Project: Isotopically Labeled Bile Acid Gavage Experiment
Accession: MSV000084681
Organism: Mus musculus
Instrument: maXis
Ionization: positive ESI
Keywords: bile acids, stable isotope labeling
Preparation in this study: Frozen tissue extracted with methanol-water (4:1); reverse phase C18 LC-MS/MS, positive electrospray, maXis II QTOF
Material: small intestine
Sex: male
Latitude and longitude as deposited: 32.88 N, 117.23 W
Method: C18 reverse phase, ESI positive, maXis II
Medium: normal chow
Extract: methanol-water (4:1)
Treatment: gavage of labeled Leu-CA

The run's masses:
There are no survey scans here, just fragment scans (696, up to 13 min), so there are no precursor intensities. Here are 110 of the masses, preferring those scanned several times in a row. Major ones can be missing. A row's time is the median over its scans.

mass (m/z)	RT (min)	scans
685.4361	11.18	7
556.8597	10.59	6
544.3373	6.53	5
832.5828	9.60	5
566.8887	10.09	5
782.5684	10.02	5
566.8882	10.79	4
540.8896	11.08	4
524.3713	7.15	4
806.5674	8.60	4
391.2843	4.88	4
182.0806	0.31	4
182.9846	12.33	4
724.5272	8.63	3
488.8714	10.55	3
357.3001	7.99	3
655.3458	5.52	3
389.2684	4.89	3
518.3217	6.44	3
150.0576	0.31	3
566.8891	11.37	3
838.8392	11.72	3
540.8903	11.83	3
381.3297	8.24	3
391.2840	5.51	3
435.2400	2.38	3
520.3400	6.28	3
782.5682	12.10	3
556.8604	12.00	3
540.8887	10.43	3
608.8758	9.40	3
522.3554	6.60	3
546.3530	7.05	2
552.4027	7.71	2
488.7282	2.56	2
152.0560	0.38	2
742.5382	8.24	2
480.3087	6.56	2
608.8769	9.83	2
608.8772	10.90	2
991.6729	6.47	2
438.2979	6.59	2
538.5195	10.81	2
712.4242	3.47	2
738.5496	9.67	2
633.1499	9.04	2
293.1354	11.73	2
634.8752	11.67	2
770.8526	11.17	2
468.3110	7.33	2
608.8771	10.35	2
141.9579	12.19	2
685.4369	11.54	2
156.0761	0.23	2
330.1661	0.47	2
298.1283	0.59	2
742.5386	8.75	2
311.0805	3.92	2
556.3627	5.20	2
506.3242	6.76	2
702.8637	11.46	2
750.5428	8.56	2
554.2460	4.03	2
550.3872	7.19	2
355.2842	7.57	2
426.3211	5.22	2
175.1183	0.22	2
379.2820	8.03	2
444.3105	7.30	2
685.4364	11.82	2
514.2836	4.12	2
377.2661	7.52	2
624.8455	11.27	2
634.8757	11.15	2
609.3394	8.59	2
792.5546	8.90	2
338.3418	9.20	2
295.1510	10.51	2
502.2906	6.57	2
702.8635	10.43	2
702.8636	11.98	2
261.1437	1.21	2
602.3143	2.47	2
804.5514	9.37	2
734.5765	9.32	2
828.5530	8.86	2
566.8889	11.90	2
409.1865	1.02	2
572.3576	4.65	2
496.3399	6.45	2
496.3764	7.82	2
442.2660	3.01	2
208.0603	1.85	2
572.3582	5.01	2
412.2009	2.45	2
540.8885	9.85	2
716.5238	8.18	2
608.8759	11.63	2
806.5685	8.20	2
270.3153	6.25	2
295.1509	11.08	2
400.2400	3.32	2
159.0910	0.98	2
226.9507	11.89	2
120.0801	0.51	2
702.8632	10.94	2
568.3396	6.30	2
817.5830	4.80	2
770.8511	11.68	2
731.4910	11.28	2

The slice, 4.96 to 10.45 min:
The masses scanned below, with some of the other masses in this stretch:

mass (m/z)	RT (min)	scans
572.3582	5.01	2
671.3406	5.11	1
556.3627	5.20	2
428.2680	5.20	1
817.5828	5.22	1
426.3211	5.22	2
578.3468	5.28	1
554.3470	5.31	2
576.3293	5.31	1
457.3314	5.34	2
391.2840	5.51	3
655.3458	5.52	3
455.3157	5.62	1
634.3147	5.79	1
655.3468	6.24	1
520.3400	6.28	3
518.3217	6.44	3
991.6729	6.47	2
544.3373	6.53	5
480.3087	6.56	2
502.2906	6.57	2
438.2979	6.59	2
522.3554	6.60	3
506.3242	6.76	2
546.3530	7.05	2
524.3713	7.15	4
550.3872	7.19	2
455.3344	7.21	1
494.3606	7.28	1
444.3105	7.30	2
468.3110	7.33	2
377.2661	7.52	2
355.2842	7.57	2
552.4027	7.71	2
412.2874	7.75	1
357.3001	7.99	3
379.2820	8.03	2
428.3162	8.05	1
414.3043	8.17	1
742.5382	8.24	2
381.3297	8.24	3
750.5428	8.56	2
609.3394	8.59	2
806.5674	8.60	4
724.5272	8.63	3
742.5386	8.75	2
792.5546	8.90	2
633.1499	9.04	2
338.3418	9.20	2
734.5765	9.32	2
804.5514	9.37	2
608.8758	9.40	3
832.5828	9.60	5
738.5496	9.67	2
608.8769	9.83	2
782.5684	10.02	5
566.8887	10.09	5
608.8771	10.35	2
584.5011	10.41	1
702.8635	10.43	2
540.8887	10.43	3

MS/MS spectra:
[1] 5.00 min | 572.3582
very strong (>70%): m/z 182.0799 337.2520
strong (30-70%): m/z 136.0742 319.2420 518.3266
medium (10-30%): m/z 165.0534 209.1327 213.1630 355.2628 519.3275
Neutral formula C33H49NO7 ([M+H]+); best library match Tyr-CA, SMILES CC(CCC(=O)NC(Cc1ccc(O)cc1)C(=O)O)C1CCC2C3C(O)CC4CC(O)CCC4(C)C3CC(O)C12C.
Annotated peaks:
518.3266: C33H44NO4+ (loss of 3 H2O)
355.2628: C24H35O2+
337.2520: C24H33O+
319.2420: C24H31+
213.1630: C16H21+
182.0799: C9H12NO3+
165.0534: C9H9O3+
136.0742: C8H10NO+ tyrosine immonium

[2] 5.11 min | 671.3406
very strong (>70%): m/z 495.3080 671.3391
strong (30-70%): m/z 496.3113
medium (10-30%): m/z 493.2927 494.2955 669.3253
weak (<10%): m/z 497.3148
Best ion formula, uncertain: C35H52NaO11+.
Annotated peaks:
671.3391: C35H52NaO11+ (precursor)
493.2927: C31H41O5+

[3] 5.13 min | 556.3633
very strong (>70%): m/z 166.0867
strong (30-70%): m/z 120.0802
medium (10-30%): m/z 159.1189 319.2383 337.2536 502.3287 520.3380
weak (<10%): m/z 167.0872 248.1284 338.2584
Ion formula C33H50NO6+; adduct and structure open. A better scan would help confirm this.

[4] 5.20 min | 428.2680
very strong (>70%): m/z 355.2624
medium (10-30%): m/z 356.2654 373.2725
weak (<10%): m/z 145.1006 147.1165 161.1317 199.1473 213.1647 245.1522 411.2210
Low-mass fragments fit 161.1317 C12H17+, 147.1165 C11H15+, 145.1006 C11H13+.

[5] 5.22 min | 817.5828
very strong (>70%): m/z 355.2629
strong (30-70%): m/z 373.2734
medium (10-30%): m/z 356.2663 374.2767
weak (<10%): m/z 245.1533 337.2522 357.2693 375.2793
Ion formula C48H81O10+; adduct and structure open. Likely class: Steroids and steroid derivatives.
Annotated peaks:
373.2734: C24H37O3+
355.2629: C24H35O2+
337.2522: C24H33O+

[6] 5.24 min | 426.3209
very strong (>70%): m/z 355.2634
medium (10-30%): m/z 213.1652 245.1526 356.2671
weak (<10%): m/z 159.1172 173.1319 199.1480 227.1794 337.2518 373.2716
Ion formula C24H44NO5+; adduct and structure open.

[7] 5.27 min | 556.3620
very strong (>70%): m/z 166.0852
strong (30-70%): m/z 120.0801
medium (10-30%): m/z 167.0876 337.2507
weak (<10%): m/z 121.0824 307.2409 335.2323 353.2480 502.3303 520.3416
[M+H]+ of C33H49NO6: Phe-CA, CC(CCC(=O)NC(Cc1ccccc1)C(=O)O)C1CCC2C3C(O)CC4CC(O)CCC4(C)C3CC(O)C12C, or an isomer much like it. Likely class: Steroids and steroid derivatives.
Annotated peaks:
520.3416: C33H46NO4+ (loss of 2 H2O)
502.3303: C33H44NO3+ (loss of 3 H2O)
337.2507: C24H33O+
307.2409: C23H31+
166.0852: C9H12NO2+
120.0801: C8H10N+

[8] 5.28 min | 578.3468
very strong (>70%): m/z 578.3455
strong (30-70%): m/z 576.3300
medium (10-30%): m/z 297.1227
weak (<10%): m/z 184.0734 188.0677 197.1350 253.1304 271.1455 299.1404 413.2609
Ion formula C33H49NNaO6+; adduct and structure open. Another ion of the same compound would help confirm this.

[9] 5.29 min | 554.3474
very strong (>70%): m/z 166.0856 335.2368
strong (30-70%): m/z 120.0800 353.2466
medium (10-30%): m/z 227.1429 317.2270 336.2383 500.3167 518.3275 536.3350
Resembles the [M+H]+ spectrum of Phe-gMCA (CC(CCC(=O)NC(Cc1ccccc1)C(=O)O)C1CCC2C3C(O)C(O)C4CC(O)CCC4(C)C3CCC12C, m/z 556.3633); the precursor differs by -H2. Formula C33H47NO6, [M+H]+. The scaffold is a hypothesis.
Annotated peaks:
353.2466: C24H33O2+
335.2368: C24H31O+
227.1429: C16H19O+
166.0856: C9H12NO2+
120.0800: C8H10N+

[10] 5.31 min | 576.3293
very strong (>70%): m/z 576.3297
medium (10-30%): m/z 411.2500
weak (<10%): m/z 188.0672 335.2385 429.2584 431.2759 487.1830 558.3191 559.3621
Comes out with scan 9, and the two masses fit one molecule, C33H47NO6, as [M+H]+ there and [M+Na]+ here. So this ion is probably C33H47NNaO6+.
Annotated peaks:
576.3297: C33H47NNaO6+ (precursor)
558.3191: C33H45NNaO5+ (loss of H2O)
429.2584: C24H38NaO5+
188.0672: C9H11NNaO2+
Ranked candidates for C33H47NO6 [M+Na]+:
CC(CCC(=O)NC(Cc1ccccc1)C(=O)O)C1CCC2C3C(O)CC4CC(=O)CCC4(C)C3CC(O)C12C (in silico), p=0.08
CC(CCC(=O)NC(Cc1ccccc1)C(=O)O)C1CCC2C3C(=O)CC4CC(O)CCC4(C)C3CC(O)C12C (in silico), p=0.06
CC(CCC(=O)NC(Cc1ccccc1)C(=O)O)C1CCC2C3C(O)CC4CC(O)CCC4(C)C3CC(=O)C12C (in silico), p=0.03
CC(CCC(=O)NC(Cc1ccccc1)C(=O)O)C1CC(=O)C2C3CCC4CC(O)CCC4(C)C3CC(O)C12C (in silico), p=0.03
other, p=0.80

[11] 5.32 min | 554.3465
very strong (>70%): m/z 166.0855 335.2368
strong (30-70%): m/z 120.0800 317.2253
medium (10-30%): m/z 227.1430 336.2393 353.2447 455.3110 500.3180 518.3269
C33H48NO6+; most likely C33H47NO6 as [M+H]+. No structure assigned.
Annotated peaks:
353.2447: C24H33O2+
335.2368: C24H31O+
317.2253: C24H29+
227.1430: C16H19O+
166.0855: C9H12NO2+
120.0800: C8H10N+
Ranked candidates for C33H47NO6 [M+H]+:
CC(CCC(=O)NC(Cc1ccccc1)C(=O)O)C1CCC2C3C(=O)CC4CC(O)CCC4(C)C3CC(O)C12C (in silico), p=0.20
other, p=0.80

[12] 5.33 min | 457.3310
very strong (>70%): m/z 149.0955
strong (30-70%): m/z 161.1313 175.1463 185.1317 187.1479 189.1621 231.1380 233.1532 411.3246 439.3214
C29H45O4+; most likely C29H44O4 as [M+H]+. No structure assigned.
Annotated peaks:
411.3246: C28H43O2+ (loss of CH2O2)
233.1532: C15H21O2+
189.1621: C14H21+
187.1479: C14H19+
185.1317: C14H17+
161.1313: C12H17+
149.0955: C10H13O+
Ranked candidates for C29H44O4 [M+H]+:
30-Norhederagenin, C=C1CCC2(C(=O)O)CCC3(C)C(=CCC4C5(C)CCC(O)C(C)(CO)C5CCC43C)C2C1, p=0.09
CC(C)=CCCC1=C2C(CC3(C)C2CC(O)C2C4(C)CCC(O)C(C)C4CCC23C)OC1=O, p=0.04
other, p=0.87

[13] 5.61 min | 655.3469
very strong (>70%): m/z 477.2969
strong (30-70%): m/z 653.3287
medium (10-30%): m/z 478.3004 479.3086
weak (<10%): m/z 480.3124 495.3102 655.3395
Best ion formula, uncertain: C35H52NaO10+. A better scan would help confirm this.
Annotated peaks:
655.3395: C35H52NaO10+ (precursor)
495.3102: C31H43O5+

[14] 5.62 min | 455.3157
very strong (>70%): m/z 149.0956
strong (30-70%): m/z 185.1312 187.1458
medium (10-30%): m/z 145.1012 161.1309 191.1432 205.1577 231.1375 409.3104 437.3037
C29H43O4+; most likely C29H42O4 as [M+H]+. No structure assigned.
Annotated peaks:
437.3037: C29H41O3+ (loss of H2O)
231.1375: C15H19O2+
205.1577: C14H21O+
191.1432: C13H19O+
185.1312: C14H17+
161.1309: C12H17+
149.0956: C10H13O+
145.1012: C11H13+

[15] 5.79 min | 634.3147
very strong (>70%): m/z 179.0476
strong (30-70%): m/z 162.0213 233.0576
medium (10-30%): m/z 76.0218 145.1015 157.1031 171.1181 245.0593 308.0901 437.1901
Best ion formula, uncertain: C32H48N3O8S+.
Annotated peaks:
437.1901: C21H29N2O8+
245.0593: C17H9O2+
233.0576: C8H13N2O4S+
162.0213: C5H8NO3S+
157.1031: C9H17S+
145.1015: C11H13+
76.0218: C2H6NS+

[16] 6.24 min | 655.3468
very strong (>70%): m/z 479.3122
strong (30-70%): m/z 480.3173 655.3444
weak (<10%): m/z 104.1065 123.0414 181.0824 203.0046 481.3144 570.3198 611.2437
C35H52NaO10+; most likely C35H52O10 as [M+Na]+. No structure assigned.
Annotated peaks:
655.3444: C35H52NaO10+ (precursor)
479.3122: C29H44NaO4+

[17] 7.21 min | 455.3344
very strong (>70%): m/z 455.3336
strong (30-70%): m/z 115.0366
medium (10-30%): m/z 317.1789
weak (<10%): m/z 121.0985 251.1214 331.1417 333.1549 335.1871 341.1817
Best ion formula, uncertain: C24H48NaO6+.

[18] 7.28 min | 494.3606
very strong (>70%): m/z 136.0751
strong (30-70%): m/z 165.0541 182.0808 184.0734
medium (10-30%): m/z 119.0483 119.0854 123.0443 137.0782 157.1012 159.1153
Formula candidates: C25H53NO6P+, score 0.51. If right, neutral C25H52NO6P, [M+H]+. Under C25H53NO6P+: assigned product ions: 184.0734 C5H15NO4P+, 182.0808 C9H12NO3+, 165.0541 C9H9O3+, 159.1153 C12H15+, 157.1012 C12H13+, 136.0751 C8H10NO+, 123.0443 C7H7O2+, 119.0854 C9H11+, 119.0483 C8H7O+.

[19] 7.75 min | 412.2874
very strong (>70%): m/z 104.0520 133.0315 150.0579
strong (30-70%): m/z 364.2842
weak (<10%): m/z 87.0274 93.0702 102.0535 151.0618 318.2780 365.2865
A weak lead: FA 18:2 amide of methionine, C23H41NO3S, [M+H]+.
Annotated peaks:
364.2842: C22H38NO3+ (loss of CH4S)
318.2780: C21H36NO+ (loss of C2H6O2S)
150.0579: C5H12NO2S+
133.0315: C5H9O2S+
104.0520: C4H10NS+
102.0535: C4H8NO2+
93.0702: C7H9+

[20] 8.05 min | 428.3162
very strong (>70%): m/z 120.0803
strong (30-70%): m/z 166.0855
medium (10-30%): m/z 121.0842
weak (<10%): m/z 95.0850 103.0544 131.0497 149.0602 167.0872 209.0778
A weak lead: FA 18:2 amide of phenylalanine, C27H41NO3, [M+H]+.
Annotated peaks:
166.0855: C9H12NO2+
120.0803: C8H10N+
103.0544: C8H7+

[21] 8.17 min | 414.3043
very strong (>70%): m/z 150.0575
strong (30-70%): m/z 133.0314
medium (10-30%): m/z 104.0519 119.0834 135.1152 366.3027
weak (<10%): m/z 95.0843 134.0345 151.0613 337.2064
Formula candidates: C23H44NO3S+, score 0.42.

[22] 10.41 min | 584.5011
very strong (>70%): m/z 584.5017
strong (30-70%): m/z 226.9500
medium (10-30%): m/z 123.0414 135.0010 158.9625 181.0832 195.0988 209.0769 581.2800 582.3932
Ion formula C36H67NNaO3+; adduct and structure open. Another ion of the same compound would help confirm this.

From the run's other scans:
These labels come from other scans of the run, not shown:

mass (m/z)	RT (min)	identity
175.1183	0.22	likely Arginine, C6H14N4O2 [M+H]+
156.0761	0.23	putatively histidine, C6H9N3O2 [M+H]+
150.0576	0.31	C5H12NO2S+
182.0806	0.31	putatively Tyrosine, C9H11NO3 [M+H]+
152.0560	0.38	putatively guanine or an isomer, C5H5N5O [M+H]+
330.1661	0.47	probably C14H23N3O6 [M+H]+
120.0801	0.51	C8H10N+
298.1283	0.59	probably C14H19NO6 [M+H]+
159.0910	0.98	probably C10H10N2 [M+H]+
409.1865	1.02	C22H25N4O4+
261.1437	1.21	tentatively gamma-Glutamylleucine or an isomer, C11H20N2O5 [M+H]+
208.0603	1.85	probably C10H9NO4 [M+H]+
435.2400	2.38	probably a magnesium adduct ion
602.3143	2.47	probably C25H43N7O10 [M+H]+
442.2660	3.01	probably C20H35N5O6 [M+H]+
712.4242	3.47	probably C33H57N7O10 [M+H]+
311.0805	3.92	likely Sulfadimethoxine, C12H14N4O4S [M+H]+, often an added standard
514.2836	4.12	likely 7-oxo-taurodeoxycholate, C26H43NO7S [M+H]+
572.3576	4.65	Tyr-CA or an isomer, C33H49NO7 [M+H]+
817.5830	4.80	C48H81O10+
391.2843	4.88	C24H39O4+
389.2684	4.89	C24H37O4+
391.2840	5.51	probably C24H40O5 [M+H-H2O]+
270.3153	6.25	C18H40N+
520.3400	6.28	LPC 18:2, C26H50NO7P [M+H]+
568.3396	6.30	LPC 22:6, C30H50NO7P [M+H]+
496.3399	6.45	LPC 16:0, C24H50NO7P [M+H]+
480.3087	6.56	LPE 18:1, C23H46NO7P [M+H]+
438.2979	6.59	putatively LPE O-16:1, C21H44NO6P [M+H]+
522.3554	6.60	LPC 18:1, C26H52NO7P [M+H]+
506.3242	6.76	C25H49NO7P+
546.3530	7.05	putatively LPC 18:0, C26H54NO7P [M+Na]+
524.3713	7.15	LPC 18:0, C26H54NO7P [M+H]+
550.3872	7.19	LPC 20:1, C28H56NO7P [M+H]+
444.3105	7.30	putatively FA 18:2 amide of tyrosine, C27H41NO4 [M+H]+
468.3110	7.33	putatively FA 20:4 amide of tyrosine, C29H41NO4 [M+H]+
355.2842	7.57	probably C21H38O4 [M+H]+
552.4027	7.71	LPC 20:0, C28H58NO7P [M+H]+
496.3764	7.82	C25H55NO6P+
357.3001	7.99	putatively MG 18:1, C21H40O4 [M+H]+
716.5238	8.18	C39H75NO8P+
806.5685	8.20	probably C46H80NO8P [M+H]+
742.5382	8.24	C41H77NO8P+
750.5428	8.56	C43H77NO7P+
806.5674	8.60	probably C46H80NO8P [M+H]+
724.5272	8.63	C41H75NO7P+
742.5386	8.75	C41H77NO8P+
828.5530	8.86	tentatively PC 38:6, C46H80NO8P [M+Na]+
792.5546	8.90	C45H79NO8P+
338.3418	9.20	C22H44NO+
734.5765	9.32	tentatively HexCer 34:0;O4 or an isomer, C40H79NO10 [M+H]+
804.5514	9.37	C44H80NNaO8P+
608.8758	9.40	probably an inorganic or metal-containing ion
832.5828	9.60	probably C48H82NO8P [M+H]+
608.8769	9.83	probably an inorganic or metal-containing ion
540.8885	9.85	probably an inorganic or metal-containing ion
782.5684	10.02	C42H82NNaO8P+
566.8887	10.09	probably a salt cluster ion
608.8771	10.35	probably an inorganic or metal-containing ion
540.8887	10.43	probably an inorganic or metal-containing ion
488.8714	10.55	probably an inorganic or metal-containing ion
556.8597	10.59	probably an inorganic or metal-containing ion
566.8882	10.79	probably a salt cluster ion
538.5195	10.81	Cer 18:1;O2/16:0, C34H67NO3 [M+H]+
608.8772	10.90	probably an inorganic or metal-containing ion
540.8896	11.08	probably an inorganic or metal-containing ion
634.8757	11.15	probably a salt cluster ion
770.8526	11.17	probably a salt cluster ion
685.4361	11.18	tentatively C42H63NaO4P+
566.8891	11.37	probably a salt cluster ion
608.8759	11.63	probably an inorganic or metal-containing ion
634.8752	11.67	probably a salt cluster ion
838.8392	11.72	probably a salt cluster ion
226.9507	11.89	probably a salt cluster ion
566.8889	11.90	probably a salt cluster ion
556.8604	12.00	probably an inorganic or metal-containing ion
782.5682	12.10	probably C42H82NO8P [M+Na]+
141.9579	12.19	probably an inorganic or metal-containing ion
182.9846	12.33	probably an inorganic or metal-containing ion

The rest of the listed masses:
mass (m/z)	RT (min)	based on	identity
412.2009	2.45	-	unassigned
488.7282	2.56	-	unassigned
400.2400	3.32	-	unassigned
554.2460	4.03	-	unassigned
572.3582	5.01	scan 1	putatively Tyr-CA, C33H49NO7 [M+H]+
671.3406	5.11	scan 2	tentatively C35H52NaO11+
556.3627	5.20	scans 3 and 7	Phe-CA or an isomer, C33H49NO6 [M+H]+
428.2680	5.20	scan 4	unassigned
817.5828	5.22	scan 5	C48H81O10+
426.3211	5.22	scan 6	probably C24H44NO5+
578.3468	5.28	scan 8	probably C33H49NNaO6+
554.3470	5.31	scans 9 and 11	probably C33H47NO6 [M+H]+
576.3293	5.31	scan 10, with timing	probably [M+Na]+ of the molecule that gives 554.3470 (C33H47NO6)
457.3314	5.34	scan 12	probably C29H44O4 [M+H]+
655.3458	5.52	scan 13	tentatively C35H52NaO10+
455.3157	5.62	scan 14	probably C29H42O4 [M+H]+
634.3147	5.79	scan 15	tentatively C32H48N3O8S+
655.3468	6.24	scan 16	probably C35H52O10 [M+Na]+
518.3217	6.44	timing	probably [M+Na]+ of the molecule that gives 496.3399 (LPC 16:0)
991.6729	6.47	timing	probably [2M+H]+ of the molecule that gives 496.3399 (LPC 16:0)
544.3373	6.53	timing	probably [M+Na]+ of the molecule that gives 522.3554 (LPC 18:1)
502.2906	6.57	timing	probably [M+Na]+ of the molecule that gives 480.3087 (LPE 18:1)
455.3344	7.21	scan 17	tentatively C24H48NaO6+
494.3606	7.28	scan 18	unassigned
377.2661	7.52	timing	probably [M+Na]+ of the molecule that gives 355.2842 (C21H38O4)
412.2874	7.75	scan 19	tentatively FA 18:2 amide of methionine, C23H41NO3S [M+H]+
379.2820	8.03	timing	probably [M+Na]+ of the molecule that gives 357.3001 (putatively MG 18:1)
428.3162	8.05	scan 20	tentatively FA 18:2 amide of phenylalanine, C27H41NO3 [M+H]+
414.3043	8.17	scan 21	unassigned
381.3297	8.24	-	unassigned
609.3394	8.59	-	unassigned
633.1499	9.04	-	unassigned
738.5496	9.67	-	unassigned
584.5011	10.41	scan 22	probably C36H67NNaO3+
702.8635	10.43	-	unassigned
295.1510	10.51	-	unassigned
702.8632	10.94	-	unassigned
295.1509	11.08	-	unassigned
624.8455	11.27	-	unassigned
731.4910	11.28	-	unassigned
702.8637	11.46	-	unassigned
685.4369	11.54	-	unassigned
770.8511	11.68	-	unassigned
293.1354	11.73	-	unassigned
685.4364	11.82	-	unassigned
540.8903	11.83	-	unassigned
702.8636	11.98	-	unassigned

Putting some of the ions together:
- At 5.31 min, 2 masses probably come from one molecule, C33H47NO6: 554.3470 [M+H]+ and 576.3293 [M+Na]+.
- At 6.45 min, 3 masses probably come from one molecule, LPC 16:0 (C24H50NO7P): 496.3399 [M+H]+, 518.3217 [M+Na]+ and 991.6729 [2M+H]+.
- At 6.56 min, 2 masses probably come from one molecule, LPE 18:1 (C23H46NO7P): 480.3087 [M+H]+ and 502.2906 [M+Na]+.
- At 6.60 min, 2 masses probably come from one molecule, LPC 18:1 (C26H52NO7P): 522.3554 [M+H]+ and 544.3373 [M+Na]+.
- At 7.57 min, 2 masses probably come from one molecule, C21H38O4: 355.2842 [M+H]+ and 377.2661 [M+Na]+.
- At 7.99 min, 2 masses probably come from one molecule, putatively MG 18:1 (C21H40O4): 357.3001 [M+H]+ and 379.2820 [M+Na]+.